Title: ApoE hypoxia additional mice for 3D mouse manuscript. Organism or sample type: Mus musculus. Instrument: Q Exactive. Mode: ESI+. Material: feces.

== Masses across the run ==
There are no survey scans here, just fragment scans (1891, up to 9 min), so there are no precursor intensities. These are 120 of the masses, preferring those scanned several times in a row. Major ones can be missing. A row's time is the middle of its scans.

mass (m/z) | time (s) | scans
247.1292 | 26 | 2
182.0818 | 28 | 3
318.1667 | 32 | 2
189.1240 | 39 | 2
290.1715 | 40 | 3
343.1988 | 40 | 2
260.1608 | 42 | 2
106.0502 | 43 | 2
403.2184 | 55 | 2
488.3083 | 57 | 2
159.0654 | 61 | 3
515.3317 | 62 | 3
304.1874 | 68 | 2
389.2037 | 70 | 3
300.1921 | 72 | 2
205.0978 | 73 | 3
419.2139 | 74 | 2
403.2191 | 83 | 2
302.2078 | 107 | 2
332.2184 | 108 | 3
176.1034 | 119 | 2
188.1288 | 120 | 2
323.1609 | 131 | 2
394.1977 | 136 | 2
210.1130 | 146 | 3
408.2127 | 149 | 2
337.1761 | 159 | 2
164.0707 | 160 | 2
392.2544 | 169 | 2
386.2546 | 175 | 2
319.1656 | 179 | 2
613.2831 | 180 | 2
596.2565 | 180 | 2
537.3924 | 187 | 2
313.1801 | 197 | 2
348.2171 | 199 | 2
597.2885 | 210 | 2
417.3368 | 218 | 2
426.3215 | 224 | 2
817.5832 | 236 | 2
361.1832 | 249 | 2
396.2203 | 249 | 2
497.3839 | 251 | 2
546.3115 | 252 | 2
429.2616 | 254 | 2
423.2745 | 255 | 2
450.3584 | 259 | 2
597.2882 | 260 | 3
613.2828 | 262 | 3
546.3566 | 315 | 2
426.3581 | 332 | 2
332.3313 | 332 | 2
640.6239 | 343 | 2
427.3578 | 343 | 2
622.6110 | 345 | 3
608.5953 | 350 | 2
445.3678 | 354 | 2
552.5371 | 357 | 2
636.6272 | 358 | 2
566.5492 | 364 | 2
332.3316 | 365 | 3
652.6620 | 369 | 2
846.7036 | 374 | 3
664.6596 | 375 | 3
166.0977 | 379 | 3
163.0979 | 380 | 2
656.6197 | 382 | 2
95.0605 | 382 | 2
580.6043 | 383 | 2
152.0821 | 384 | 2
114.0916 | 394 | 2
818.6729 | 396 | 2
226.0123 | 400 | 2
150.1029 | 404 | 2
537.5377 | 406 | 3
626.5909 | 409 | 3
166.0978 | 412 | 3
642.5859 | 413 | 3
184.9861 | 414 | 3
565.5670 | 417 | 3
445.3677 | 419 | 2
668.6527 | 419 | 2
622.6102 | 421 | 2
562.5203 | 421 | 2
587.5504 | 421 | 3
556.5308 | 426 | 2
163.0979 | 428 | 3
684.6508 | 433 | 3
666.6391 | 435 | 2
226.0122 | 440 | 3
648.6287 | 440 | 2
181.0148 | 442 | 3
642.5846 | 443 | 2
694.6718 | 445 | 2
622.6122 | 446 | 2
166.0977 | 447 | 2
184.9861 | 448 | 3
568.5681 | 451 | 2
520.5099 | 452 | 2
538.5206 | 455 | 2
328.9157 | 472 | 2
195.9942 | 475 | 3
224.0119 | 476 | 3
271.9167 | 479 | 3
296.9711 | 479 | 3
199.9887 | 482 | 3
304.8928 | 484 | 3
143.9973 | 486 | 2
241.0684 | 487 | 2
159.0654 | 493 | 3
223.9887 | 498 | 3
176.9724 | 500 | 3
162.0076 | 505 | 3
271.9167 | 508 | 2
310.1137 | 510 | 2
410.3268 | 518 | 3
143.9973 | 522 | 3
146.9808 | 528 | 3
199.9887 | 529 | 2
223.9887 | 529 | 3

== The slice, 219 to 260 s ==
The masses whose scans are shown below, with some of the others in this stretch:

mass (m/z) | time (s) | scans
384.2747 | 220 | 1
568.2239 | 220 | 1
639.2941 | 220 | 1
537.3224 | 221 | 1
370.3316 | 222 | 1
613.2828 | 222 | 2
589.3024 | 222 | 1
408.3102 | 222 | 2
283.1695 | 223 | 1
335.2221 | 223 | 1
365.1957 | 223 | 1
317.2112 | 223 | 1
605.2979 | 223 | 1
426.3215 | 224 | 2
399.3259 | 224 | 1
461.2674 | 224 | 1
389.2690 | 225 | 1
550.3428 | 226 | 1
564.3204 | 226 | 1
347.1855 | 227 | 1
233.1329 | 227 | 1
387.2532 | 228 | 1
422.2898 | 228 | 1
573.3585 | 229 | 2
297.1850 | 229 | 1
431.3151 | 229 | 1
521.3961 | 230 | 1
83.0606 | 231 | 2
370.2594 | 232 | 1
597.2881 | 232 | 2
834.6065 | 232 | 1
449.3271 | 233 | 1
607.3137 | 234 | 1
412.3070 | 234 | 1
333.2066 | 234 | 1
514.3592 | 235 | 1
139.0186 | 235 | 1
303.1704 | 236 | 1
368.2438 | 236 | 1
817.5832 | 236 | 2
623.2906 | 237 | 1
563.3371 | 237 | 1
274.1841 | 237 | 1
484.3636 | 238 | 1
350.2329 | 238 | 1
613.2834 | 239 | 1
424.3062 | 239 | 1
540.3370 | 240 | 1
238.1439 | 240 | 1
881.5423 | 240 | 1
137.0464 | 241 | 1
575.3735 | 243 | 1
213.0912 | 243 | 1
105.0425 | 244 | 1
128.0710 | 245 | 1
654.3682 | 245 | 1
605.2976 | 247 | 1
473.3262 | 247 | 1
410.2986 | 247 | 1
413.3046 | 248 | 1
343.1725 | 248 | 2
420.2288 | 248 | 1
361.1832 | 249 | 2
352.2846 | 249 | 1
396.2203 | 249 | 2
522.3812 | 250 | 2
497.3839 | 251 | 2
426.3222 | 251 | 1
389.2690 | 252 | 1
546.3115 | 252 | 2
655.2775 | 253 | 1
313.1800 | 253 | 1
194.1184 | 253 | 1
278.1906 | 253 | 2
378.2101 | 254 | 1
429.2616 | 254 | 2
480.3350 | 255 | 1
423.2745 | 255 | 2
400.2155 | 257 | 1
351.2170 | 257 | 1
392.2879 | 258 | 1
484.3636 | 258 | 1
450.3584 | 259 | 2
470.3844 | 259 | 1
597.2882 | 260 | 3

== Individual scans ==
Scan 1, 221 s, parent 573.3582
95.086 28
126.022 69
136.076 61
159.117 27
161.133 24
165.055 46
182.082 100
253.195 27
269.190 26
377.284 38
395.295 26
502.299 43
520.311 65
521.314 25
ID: C29H53N2O7S+; most likely C29H49NO7S as [M+NH4]+. No structure assigned. (p = 0.97). Likely class: Steroids and steroid derivatives.
Assigned peaks:
95.086 = C7H11+
126.022 = C2H8NO3S+
136.076 = C8H10NO+
159.117 = C12H15+
161.133 = C12H17+
165.055 = C9H9O3+
182.082 = C9H12NO3+
253.195 = C19H25+
269.190 = C19H25O+
502.299 = C29H44NO4S+
520.311 = C29H46NO5S+ loss of 2 H2O + NH3

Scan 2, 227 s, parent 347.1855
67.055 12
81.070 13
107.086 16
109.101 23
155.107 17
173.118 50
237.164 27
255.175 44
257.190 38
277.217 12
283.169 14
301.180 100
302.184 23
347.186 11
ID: Composition C20H27O5+; not identified further. (p = 1.00).
Assigned peaks:
67.055 = C5H7+
81.070 = C6H9+
107.086 = C8H11+
109.101 = C8H13+
155.107 = C9H15O2+ loss of C11H12O3
173.118 = C9H17O3+ loss of C11H10O2
237.164 = C18H21+ loss of C2H6O5
255.175 = C18H23O+ loss of C2H4O4
257.190 = C18H25O+ loss of C2H2O4
283.169 = C19H23O2+ loss of CH2O2 + H2O
301.180 = C19H25O3+ loss of CH2O2
347.186 = precursor

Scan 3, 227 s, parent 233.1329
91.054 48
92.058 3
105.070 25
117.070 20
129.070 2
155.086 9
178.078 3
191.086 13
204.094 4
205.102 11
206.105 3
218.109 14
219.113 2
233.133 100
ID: Composition C18H17+; not identified further. (p = 1.00).
Assigned peaks:
91.054 = C7H7+ loss of C11H10
105.070 = C8H9+ loss of C10H8
117.070 = C9H9+ loss of C9H8
129.070 = C10H9+ loss of C8H8
155.086 = C12H11+ loss of C6H6
191.086 = C15H11+ loss of C3H6
205.102 = C16H13+ loss of C2H4
218.109 = C17H14+•
233.133 = precursor

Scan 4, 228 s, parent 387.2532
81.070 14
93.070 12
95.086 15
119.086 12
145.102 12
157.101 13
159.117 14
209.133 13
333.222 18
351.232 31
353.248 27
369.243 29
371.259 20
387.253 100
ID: Composition C24H35O4+; not identified further. (p = 1.00). Likely class: Steroids and steroid derivatives. Possibly formed in the source.
Assigned peaks:
81.070 = C6H9+
93.070 = C7H9+
95.086 = C7H11+
119.086 = C9H11+
145.102 = C11H13+
157.101 = C12H13+
159.117 = C12H15+
209.133 = C16H17+ loss of C8H18O4
333.222 = C24H29O+ loss of 3 H2O
351.232 = C24H31O2+ loss of 2 H2O
369.243 = C24H33O3+ loss of H2O
387.253 = precursor

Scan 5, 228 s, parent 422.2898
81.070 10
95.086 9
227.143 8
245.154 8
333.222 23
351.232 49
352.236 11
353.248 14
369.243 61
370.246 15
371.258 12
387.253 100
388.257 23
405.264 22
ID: Tentatively 3a-7,12-diketo-cholanic-acid, CC(CCC(=O)O)C1CCC2C3C(=O)CC4CC(O)CCC4(C)C3CC(=O)C12C or a related isomer (C24H36O5, [M+NH4]+). (p = 0.66). Likely class: Steroids and steroid derivatives.
Assigned peaks:
81.070 = C6H9+
95.086 = C7H11+
227.143 = C16H19O+
245.154 = C16H21O2+ loss of C8H19NO3
333.222 = C24H29O+
351.232 = C24H31O2+
369.243 = C24H33O3+ loss of 2 H2O + NH3
387.253 = C24H35O4+ loss of H2O + NH3
405.264 = C24H37O5+ loss of NH3
Possible structures for C24H36O5 [M+NH4]+ (probability):
3a-7,12-diketo-cholanic-acid, CC(CCC(=O)O)C1CCC2C3C(=O)CC4CC(O)CCC4(C)C3CC(=O)C12C: 0.45
something else: 0.55

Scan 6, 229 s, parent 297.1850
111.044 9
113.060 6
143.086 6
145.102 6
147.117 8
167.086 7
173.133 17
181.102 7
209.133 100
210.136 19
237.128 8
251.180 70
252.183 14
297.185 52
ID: Composition C20H25O2+; not identified further. (p = 1.00).
Assigned peaks:
111.044 = C6H7O2+ loss of C14H18
113.060 = C6H9O2+ loss of C14H16
143.086 = C11H11+ loss of C9H14O2
145.102 = C11H13+ loss of C9H12O2
147.117 = C11H15+ loss of C9H10O2
167.086 = C13H11+ loss of C7H14O2
173.133 = C13H17+ loss of C7H8O2
181.102 = C14H13+ loss of C6H12O2
209.133 = C16H17+ loss of C4H8O2
237.128 = C17H17O+ loss of C3H8O
251.180 = C19H23+ loss of CH2O2
297.185 = precursor

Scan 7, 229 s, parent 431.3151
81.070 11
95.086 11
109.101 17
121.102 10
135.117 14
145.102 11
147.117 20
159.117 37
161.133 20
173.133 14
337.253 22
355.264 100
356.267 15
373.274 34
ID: Composition C27H43O4+; not identified further. (p = 0.99). Likely class: Steroids and steroid derivatives.
Assigned peaks:
81.070 = C6H9+
95.086 = C7H11+
109.101 = C8H13+
121.102 = C9H13+
135.117 = C10H15+
145.102 = C11H13+
147.117 = C11H15+
159.117 = C12H15+
161.133 = C12H17+
173.133 = C13H17+
337.253 = C24H33O+
355.264 = C24H35O2+ loss of C3H8O2
373.274 = C24H37O3+ loss of C3H6O

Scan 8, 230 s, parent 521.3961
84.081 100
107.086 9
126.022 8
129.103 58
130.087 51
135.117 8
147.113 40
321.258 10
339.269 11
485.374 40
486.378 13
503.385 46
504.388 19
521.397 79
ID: C30H53N2O5+; most likely C30H52N2O5 as [M+H]+. No structure assigned. (p = 0.98). Likely class: Steroids and steroid derivatives.
Assigned peaks:
84.081 = C5H10N+
107.086 = C8H11+
129.103 = C6H13N2O+
130.087 = C6H12NO2+
135.117 = C10H15+
147.113 = C6H15N2O2+
485.374 = C30H49N2O3+ loss of 2 H2O
503.385 = C30H51N2O4+ loss of H2O
521.397 = precursor

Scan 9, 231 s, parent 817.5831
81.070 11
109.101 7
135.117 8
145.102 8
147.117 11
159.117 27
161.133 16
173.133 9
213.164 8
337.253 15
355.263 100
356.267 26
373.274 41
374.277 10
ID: Composition C48H81O10+; not identified further. (p = 1.00). Likely class: Steroids and steroid derivatives.
Assigned peaks:
81.070 = C6H9+
109.101 = C8H13+
135.117 = C10H15+
145.102 = C11H13+
147.117 = C11H15+
159.117 = C12H15+
161.133 = C12H17+
173.133 = C13H17+
213.164 = C16H21+
337.253 = C24H33O+
355.263 = C24H35O2+
373.274 = C24H37O3+

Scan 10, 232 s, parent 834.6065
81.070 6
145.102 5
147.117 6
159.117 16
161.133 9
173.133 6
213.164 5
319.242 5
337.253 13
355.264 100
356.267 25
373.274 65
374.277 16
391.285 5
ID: Best ion formula, uncertain: C48H84NO10+. (p = 0.62).
Assigned peaks:
81.070 = C6H9+
145.102 = C11H13+
147.117 = C11H15+
159.117 = C12H15+
161.133 = C12H17+
173.133 = C13H17+
213.164 = C16H21+
319.242 = C24H31+
337.253 = C24H33O+
355.264 = C24H35O2+
373.274 = C24H37O3+
391.285 = C24H39O4+

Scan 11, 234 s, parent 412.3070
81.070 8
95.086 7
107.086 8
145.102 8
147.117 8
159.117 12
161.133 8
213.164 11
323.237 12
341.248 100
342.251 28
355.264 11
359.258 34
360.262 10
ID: [M+NH4]+ of C23H38O5; best candidate, uncertain: Norcholic acid, CC(CC(=O)O)C1CCC2C3C(O)CC4CC(O)CCC4(C)C3CC(O)C12C. (p = 0.52). Likely class: Steroids and steroid derivatives.
Assigned peaks:
81.070 = C6H9+
95.086 = C7H11+
107.086 = C8H11+
145.102 = C11H13+
147.117 = C11H15+
159.117 = C12H15+
161.133 = C12H17+
213.164 = C16H21+
323.237 = C23H31O+
341.248 = C23H33O2+
359.258 = C23H35O3+ loss of 2 H2O + NH3
Possible structures for C23H38O5 [M+NH4]+ (probability):
Norcholic acid, CC(CC(=O)O)C1CCC2C3C(O)CC4CC(O)CCC4(C)C3CC(O)C12C: 0.52
CC(CCC(=O)O)C1CCC2C1C(O)CC1C2C(O)CC2CC(O)CCC21C: 0.08
CC(CCC(=O)O)C1CCC2C3C(O)CC4CC(O)CCC4C3CC(O)C12C: 0.05
Noravicholic acid, CC(CC(=O)O)C1C(O)CC2C3C(O)CC4CC(O)CCC4(C)C3CCC21C: 0.04
CC(CCC(=O)O)C1C(O)CC2C1CCC1C2C(O)CC2CC(O)CCC21C: 0.04
something else: 0.27

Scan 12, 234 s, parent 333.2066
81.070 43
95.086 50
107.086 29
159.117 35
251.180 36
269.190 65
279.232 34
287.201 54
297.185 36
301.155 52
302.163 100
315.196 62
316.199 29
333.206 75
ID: Composition C20H29O4+; not identified further. (p = 1.00).
Assigned peaks:
81.070 = C6H9+
95.086 = C7H11+
107.086 = C8H11+
159.117 = C12H15+ loss of C8H14O4
251.180 = C19H23+
269.190 = C19H25O+ loss of CH2O2 + H2O
287.201 = C19H27O2+ loss of CH2O2
297.185 = C20H25O2+ loss of 2 H2O
315.196 = C20H27O3+ loss of H2O
333.206 = precursor

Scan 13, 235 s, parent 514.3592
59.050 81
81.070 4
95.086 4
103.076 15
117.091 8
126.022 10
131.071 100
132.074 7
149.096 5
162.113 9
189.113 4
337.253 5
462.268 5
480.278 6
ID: Best ion formula, uncertain: C24H52NO10+. (p = 0.59).
Assigned peaks:
59.050 = C3H7O+
103.076 = C5H11O2+
117.091 = C6H13O2+
131.071 = C6H11O3+
149.096 = C10H13O+
162.113 = C7H16NO3+
189.113 = C9H17O4+

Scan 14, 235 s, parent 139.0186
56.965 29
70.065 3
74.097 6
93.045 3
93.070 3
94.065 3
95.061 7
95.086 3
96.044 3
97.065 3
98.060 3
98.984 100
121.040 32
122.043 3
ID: Formula: undetermined. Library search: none.

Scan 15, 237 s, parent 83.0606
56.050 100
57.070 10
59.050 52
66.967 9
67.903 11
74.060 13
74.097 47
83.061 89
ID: [M+H]+ of C4H6N2; best candidate, uncertain: Fomepizole, Cc1cn[nH]c1.

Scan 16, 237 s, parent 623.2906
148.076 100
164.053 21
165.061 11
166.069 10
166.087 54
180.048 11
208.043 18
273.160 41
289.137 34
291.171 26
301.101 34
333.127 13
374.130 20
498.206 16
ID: Best ion formula, uncertain: C33H43N4O6S+. (p = 0.66).
Assigned peaks:
148.076 = C9H10NO+
164.053 = C9H10NS+
165.061 = C9H11NS+•
166.069 = C9H12NS+
166.087 = C9H12NO2+
180.048 = C9H10NOS+
208.043 = C10H10NO2S+
273.160 = C16H21N2O2+
289.137 = C16H21N2OS+
291.171 = C16H23N2O3+
374.130 = C19H22N2O4S+•
498.206 = C26H32N3O5S+ loss of C7H11NO

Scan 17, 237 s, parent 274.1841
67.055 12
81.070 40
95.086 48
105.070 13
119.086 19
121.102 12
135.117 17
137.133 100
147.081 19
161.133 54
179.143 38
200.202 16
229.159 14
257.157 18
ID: Best ion formula, uncertain: C14H28NO2S+. (p = 0.71).
Assigned peaks:
67.055 = C5H7+
81.070 = C6H9+ loss of C8H19NO2S
95.086 = C7H11+ loss of C7H17NO2S
105.070 = C8H9+
119.086 = C9H11+
121.102 = C9H13+
135.117 = C10H15+
137.133 = C10H17+ loss of C4H11NO2S
147.081 = C10H11O+
161.133 = C12H17+
179.143 = C12H19O+
200.202 = C12H26NO+ loss of C2H2OS
257.157 = C14H25O2S+ loss of NH3

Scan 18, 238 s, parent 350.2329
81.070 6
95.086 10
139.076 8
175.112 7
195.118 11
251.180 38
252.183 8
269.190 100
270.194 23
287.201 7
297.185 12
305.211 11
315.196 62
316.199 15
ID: Tentatively CC(C)(O)c1ccc2c(c1)C(O)CC1C(C)(C(=O)O)CCCC21C or a related isomer (C20H28O4, [M+NH4]+). (p = 0.64).
Assigned peaks:
81.070 = C6H9+
95.086 = C7H11+
139.076 = C8H11O2+
175.112 = C12H15O+ loss of C8H17NO3
251.180 = C19H23+
269.190 = C19H25O+
287.201 = C19H27O2+ loss of CH5NO2
297.185 = C20H25O2+ loss of 2 H2O + NH3
305.211 = C19H29O3+ loss of CH3NO
315.196 = C20H27O3+ loss of H2O + NH3
Possible structures for C20H28O4 [M+NH4]+ (probability):
CC(C)(O)c1ccc2c(c1)C(O)CC1C(C)(C(=O)O)CCCC21C: 0.28
CC(CO)c1ccc2c(c1)C(O)CC1C(C)(C(=O)O)CCCC21C: 0.12
1beta,7beta-Dihydroxydehydroabietic acid, CC(C)c1ccc2c(c1)C(O)CC1C(C)(C(=O)O)CCC(O)C21C: 0.05
CC(C)(O)c1ccc2c(c1)CCC1C(C)(C(=O)O)CCC(O)C21C: 0.03
CC(O)(CO)c1ccc2c(c1)CCC1C(C)(C(=O)O)CCCC21C: 0.03
something else: 0.49

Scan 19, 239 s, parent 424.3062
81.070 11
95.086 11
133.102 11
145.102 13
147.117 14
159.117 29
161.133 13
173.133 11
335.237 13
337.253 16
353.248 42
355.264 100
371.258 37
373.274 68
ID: Composition C24H42NO5+; not identified further. (p = 1.00). Likely class: Steroids and steroid derivatives.
Assigned peaks:
81.070 = C6H9+
95.086 = C7H11+
133.102 = C10H13+
145.102 = C11H13+
147.117 = C11H15+
159.117 = C12H15+
161.133 = C12H17+
173.133 = C13H17+
335.237 = C24H31O+
353.248 = C24H33O2+
371.258 = C24H35O3+ loss of 2 H2O + NH3

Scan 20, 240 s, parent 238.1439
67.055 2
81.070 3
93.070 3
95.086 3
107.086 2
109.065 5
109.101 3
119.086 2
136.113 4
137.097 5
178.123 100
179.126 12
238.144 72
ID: C13H20NO3+; most likely C13H19NO3 as [M+H]+. No structure assigned. (p = 0.84).
Assigned peaks:
109.065 = C7H9O+ loss of C6H11NO2
137.097 = C9H13O+ loss of C4H7NO2
178.123 = C11H16NO+ loss of C2H4O2
238.144 = precursor

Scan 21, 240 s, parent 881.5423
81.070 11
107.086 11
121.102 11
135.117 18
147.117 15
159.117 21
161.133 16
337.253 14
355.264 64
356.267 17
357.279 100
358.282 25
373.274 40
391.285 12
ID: Low-mass fragments fit 161.133 C12H17+, 159.117 C12H15+, 147.117 C11H15+, 135.117 C10H15+, 121.102 C9H13+, 107.086 C8H11+, 81.070 C6H9+. Formula: undetermined. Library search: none.

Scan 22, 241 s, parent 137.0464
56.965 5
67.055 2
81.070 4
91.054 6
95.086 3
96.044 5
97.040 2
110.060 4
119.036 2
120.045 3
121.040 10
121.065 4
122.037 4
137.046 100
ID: Best ion formula, uncertain: C5H5N4O+.

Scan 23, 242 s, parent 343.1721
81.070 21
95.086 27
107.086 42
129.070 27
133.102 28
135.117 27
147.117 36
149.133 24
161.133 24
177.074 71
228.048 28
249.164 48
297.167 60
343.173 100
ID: Precursor loses CH2O2 to 297.167. Ranked ion formulas (unconfirmed): C21H27O2S+, score 0.63. Assuming C21H27O2S+: assigned product ions: 297.167 C20H25S+, 249.164 C19H21+, 177.074 C11H13S+, 161.133 C12H17+, 149.133 C11H17+, 147.117 C11H15+, 135.117 C10H15+, 133.102 C10H13+, 129.070 C10H9+, 107.086 C8H11+, 95.086 C7H11+, 81.070 C6H9+. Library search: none.

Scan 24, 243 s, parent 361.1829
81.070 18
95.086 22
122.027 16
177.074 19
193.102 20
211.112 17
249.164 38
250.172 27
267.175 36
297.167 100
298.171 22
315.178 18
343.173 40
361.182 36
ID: Precursor loses H2O to 343.173, CH2O2 to 315.178, CH2O2 + H2O to 297.167. Low-mass fragments fit 95.086 C7H11+, 81.070 C6H9+. Ranked ion formulas (unconfirmed): C21H29O3S+, score 0.25. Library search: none.

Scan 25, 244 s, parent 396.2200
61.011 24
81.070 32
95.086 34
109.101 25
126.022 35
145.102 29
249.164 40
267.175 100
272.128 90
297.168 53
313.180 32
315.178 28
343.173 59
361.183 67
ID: Best ion formula, uncertain: C21H34NO4S+. This scan alone may not settle the call. (p = 0.82).
Assigned peaks:
61.011 = C2H5S+
81.070 = C6H9+
95.086 = C7H11+
109.101 = C8H13+
145.102 = C11H13+
249.164 = C19H21+
267.175 = C19H23O+
297.168 = C20H25S+
313.180 = C20H25O3+
315.178 = C20H27OS+
343.173 = C21H27O2S+ loss of 2 H2O + NH3
361.183 = C21H29O3S+ loss of H2O + NH3

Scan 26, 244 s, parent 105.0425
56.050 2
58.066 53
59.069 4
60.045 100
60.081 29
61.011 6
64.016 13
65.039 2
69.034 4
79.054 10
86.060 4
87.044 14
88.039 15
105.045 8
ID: Composition C4H6N2Na+; not identified further. This ion alone may not settle the call. Some main peaks are unassigned, so the spectrum may be mixed.

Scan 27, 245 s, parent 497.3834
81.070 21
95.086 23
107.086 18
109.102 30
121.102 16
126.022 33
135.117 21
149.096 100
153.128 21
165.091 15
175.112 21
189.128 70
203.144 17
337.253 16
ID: Low-mass fragments fit 153.128 C10H17O+, 149.096 C10H13O+, 135.117 C10H15+, 121.102 C9H13+, 109.102 C8H13+, 107.086 C8H11+, 95.086 C7H11+, 81.070 C6H9+. Formula: undetermined. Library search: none.

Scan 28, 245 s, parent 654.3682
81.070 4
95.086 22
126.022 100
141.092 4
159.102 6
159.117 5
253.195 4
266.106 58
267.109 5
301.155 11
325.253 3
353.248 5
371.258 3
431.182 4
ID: Low-mass fragments fit 159.102 C8H15O3+, 95.086 C7H11+. Formula: undetermined. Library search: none.

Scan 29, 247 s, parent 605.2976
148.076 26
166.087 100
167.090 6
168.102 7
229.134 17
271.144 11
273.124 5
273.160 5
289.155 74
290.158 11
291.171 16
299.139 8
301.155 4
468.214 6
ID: C33H41N4O7+; most likely C33H40N4O7 as [M+H]+. No structure assigned. (p = 0.73). Likely class: Tetrapyrroles and derivatives.
Assigned peaks:
148.076 = C9H10NO+
166.087 = C9H12NO2+
168.102 = C9H14NO2+
229.134 = C14H17N2O+
271.144 = C16H19N2O2+
273.124 = C15H17N2O3+
273.160 = C16H21N2O2+
289.155 = C16H21N2O3+
291.171 = C16H23N2O3+
299.139 = C17H19N2O3+
301.155 = C17H21N2O3+
468.214 = C25H30N3O6+ loss of C8H11NO

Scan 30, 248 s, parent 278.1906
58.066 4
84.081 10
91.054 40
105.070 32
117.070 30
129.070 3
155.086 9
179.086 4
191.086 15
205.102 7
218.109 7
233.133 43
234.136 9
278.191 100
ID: Level 2: Amitriptyline | C20H23N | [M+H]+ | CN(C)CCC=C1c2ccccc2CCc2ccccc21. Compound class: Benzenoids / Dibenzocycloheptenes.
Assigned peaks:
58.066 = C3H8N+ dimethyliminium
84.081 = C5H10N+ loss of C15H14
91.054 = C7H7+ benzyl/tropylium
105.070 = C8H9+ loss of C12H15N
117.070 = C9H9+ loss of C11H15N
129.070 = C10H9+ loss of C10H15N
155.086 = C12H11+ loss of C8H13N
179.086 = C14H11+ loss of C6H13N
191.086 = C15H11+ loss of C5H13N
205.102 = C16H13+ loss of C4H11N
218.109 = C17H14+•
233.133 = C18H17+ loss of C2H7N
278.191 = precursor

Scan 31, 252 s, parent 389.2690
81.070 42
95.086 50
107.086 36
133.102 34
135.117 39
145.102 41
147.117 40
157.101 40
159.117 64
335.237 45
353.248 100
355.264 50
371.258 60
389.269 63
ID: Composition C24H37O4+; not identified further. (p = 1.00). Likely class: Steroids and steroid derivatives.
Assigned peaks:
81.070 = C6H9+
95.086 = C7H11+
107.086 = C8H11+
133.102 = C10H13+
135.117 = C10H15+
145.102 = C11H13+
147.117 = C11H15+
157.101 = C12H13+
159.117 = C12H15+
335.237 = C24H31O+ loss of 3 H2O
353.248 = C24H33O2+ loss of 2 H2O
371.258 = C24H35O3+ loss of H2O
389.269 = precursor

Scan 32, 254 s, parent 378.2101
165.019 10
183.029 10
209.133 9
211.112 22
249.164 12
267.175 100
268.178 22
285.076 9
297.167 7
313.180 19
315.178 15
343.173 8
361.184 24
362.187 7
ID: C21H32NO3S+; most likely C21H28O3S as [M+NH4]+. No structure assigned. (p = 0.70).
Assigned peaks:
209.133 = C16H17+
211.112 = C15H15O+
249.164 = C19H21+
267.175 = C19H23O+
297.167 = C20H25S+
313.180 = C20H25O3+
315.178 = C20H27OS+ loss of CH5NO2
343.173 = C21H27O2S+ loss of H2O + NH3
361.184 = C21H29O3S+ loss of NH3

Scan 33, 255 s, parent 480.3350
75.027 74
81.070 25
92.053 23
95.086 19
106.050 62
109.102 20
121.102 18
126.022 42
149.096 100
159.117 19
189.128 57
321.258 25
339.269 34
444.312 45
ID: Low-mass fragments fit 159.117 C12H15+, 149.096 C10H13O+, 121.102 C9H13+, 109.102 C8H13+, 106.050 C3H8NO3+, 95.086 C7H11+, 81.070 C6H9+. Ranked ion formulas (unconfirmed): C24H50NO6S+, score 0.15. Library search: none.

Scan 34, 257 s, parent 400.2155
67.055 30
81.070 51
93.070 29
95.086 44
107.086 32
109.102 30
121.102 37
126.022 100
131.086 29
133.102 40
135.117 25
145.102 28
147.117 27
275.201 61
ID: Ranked ion formulas (unconfirmed): C20H34NO5S+, score 0.88. Assuming C20H34NO5S+: fragment formulas: 275.201 C18H27O2+, 147.117 C11H15+, 145.102 C11H13+, 135.117 C10H15+, 133.102 C10H13+, 131.086 C10H11+, 126.022 C2H8NO3S+, 121.102 C9H13+, 109.102 C8H13+, 107.086 C8H11+, 95.086 C7H11+, 93.070 C7H9+, 81.070 C6H9+, 67.055 C5H7+. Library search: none.

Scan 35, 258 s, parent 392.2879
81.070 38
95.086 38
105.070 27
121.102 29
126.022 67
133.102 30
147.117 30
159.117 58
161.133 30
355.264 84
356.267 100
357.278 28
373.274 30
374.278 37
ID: C24H39O4+; most likely C24H38O4 as [M+H]+. No structure assigned. (p = 0.76) Likely class: Steroids and steroid derivatives. The selected precursor is its M+1 isotope peak.

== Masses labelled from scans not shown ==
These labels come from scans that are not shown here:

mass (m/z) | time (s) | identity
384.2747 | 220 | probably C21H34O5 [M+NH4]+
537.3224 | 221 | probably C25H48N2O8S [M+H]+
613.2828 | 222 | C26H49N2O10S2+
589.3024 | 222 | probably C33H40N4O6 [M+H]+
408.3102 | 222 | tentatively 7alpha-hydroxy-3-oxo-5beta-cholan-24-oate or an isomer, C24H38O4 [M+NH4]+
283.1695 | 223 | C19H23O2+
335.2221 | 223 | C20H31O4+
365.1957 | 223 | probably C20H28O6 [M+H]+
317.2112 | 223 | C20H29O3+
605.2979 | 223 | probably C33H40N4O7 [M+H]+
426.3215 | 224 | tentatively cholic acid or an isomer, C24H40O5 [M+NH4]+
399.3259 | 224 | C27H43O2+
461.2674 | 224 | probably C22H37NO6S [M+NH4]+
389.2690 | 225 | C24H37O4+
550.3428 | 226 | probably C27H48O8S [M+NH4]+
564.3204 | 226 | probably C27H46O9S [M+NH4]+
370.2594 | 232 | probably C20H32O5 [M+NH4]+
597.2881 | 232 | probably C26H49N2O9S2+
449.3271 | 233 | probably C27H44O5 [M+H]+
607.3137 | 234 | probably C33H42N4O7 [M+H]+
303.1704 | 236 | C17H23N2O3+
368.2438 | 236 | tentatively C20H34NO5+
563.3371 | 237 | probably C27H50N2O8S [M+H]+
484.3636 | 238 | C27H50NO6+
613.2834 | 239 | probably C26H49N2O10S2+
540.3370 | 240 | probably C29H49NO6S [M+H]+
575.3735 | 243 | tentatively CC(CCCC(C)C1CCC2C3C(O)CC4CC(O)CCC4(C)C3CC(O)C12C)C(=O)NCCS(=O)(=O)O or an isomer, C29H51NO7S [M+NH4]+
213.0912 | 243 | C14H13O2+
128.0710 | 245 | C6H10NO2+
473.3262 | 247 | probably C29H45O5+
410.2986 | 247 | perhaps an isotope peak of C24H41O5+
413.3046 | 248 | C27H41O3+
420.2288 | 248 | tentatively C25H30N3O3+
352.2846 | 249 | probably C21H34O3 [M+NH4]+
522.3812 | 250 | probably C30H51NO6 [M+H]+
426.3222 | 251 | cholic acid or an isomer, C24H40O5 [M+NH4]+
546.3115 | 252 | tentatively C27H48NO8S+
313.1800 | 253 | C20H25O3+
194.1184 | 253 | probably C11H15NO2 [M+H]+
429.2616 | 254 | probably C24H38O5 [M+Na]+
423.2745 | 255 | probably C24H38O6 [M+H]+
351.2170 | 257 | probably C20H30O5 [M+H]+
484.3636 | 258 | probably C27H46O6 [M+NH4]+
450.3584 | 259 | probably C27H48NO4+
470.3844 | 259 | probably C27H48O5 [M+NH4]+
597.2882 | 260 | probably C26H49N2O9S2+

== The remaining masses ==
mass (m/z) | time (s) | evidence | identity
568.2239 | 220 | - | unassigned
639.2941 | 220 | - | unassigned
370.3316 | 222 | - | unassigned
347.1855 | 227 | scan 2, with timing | probably [M+H-H2O]+ of the molecule that gives 365.1957 (C20H28O6)
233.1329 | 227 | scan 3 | C18H17+
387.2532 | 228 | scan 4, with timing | probably [M+H-H2O]+ of the molecule that gives 422.2898 (tentatively 3a-7,12-diketo-cholanic-acid or an isomer)
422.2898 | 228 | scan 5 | tentatively 3a-7,12-diketo-cholanic-acid or an isomer, C24H36O5 [M+NH4]+
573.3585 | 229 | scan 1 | probably C29H49NO7S [M+NH4]+
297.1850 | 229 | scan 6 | C20H25O2+
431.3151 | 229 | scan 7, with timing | probably [M+H-H2O]+ of the molecule that gives 449.3271 (C27H44O5)
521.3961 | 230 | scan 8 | probably C30H52N2O5 [M+H]+
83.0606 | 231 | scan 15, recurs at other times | tentatively Fomepizole, C4H6N2 [M+H]+ (perhaps background, or a peak's tail)
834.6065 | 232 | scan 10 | tentatively C48H84NO10+
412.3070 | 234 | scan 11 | tentatively Norcholic acid, C23H38O5 [M+NH4]+
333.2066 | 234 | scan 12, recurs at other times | C20H29O4+ (perhaps background, or a peak's tail)
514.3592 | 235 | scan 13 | tentatively C24H52NO10+
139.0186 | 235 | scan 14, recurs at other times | unassigned (perhaps background, or a peak's tail)
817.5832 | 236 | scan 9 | C48H81O10+
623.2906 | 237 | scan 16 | tentatively C33H43N4O6S+
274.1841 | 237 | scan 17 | tentatively C14H28NO2S+
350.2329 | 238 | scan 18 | tentatively CC(C)(O)c1ccc2c(c1)C(O)CC1C(C)(C(=O)O)CCCC21C or an isomer, C20H28O4 [M+NH4]+
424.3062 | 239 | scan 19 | C24H42NO5+
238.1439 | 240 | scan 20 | probably C13H19NO3 [M+H]+
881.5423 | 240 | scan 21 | unassigned
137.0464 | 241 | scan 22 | tentatively C5H5N4O+
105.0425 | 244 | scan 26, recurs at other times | probably C4H6N2Na+ (the spectrum may be mixed) (perhaps background, or a peak's tail)
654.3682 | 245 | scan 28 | unassigned
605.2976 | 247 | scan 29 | probably C33H40N4O7 [M+H]+
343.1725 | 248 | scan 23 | unassigned
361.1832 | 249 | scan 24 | unassigned
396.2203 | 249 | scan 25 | tentatively C21H34NO4S+
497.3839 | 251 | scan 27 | unassigned
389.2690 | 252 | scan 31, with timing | probably [M+H-H2O]+ of the molecule that gives 429.2616 (C24H38O5)
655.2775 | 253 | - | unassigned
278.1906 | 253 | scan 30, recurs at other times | putatively Amitriptyline, C20H23N [M+H]+ (perhaps background, or a peak's tail)
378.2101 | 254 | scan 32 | probably C21H28O3S [M+NH4]+
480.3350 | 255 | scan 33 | unassigned
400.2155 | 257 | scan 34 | unassigned
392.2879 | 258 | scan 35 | perhaps an isotope peak of C24H39O4+

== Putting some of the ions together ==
- At 223 s, 2 masses probably come from one molecule, C20H28O6: 365.1957 [M+H]+ and 347.1855 [M+H-H2O]+.
- At 228 s, 2 masses probably come from one molecule, tentatively 3a-7,12-diketo-cholanic-acid or an isomer (C24H36O5): 422.2898 [M+NH4]+ and 387.2532 [M+H-H2O]+.
- At 233 s, 2 masses probably come from one molecule, C27H44O5: 449.3271 [M+H]+ and 431.3151 [M+H-H2O]+.
- At 254 s, 2 masses probably come from one molecule, C24H38O5: 429.2616 [M+Na]+ and 389.2690 [M+H-H2O]+.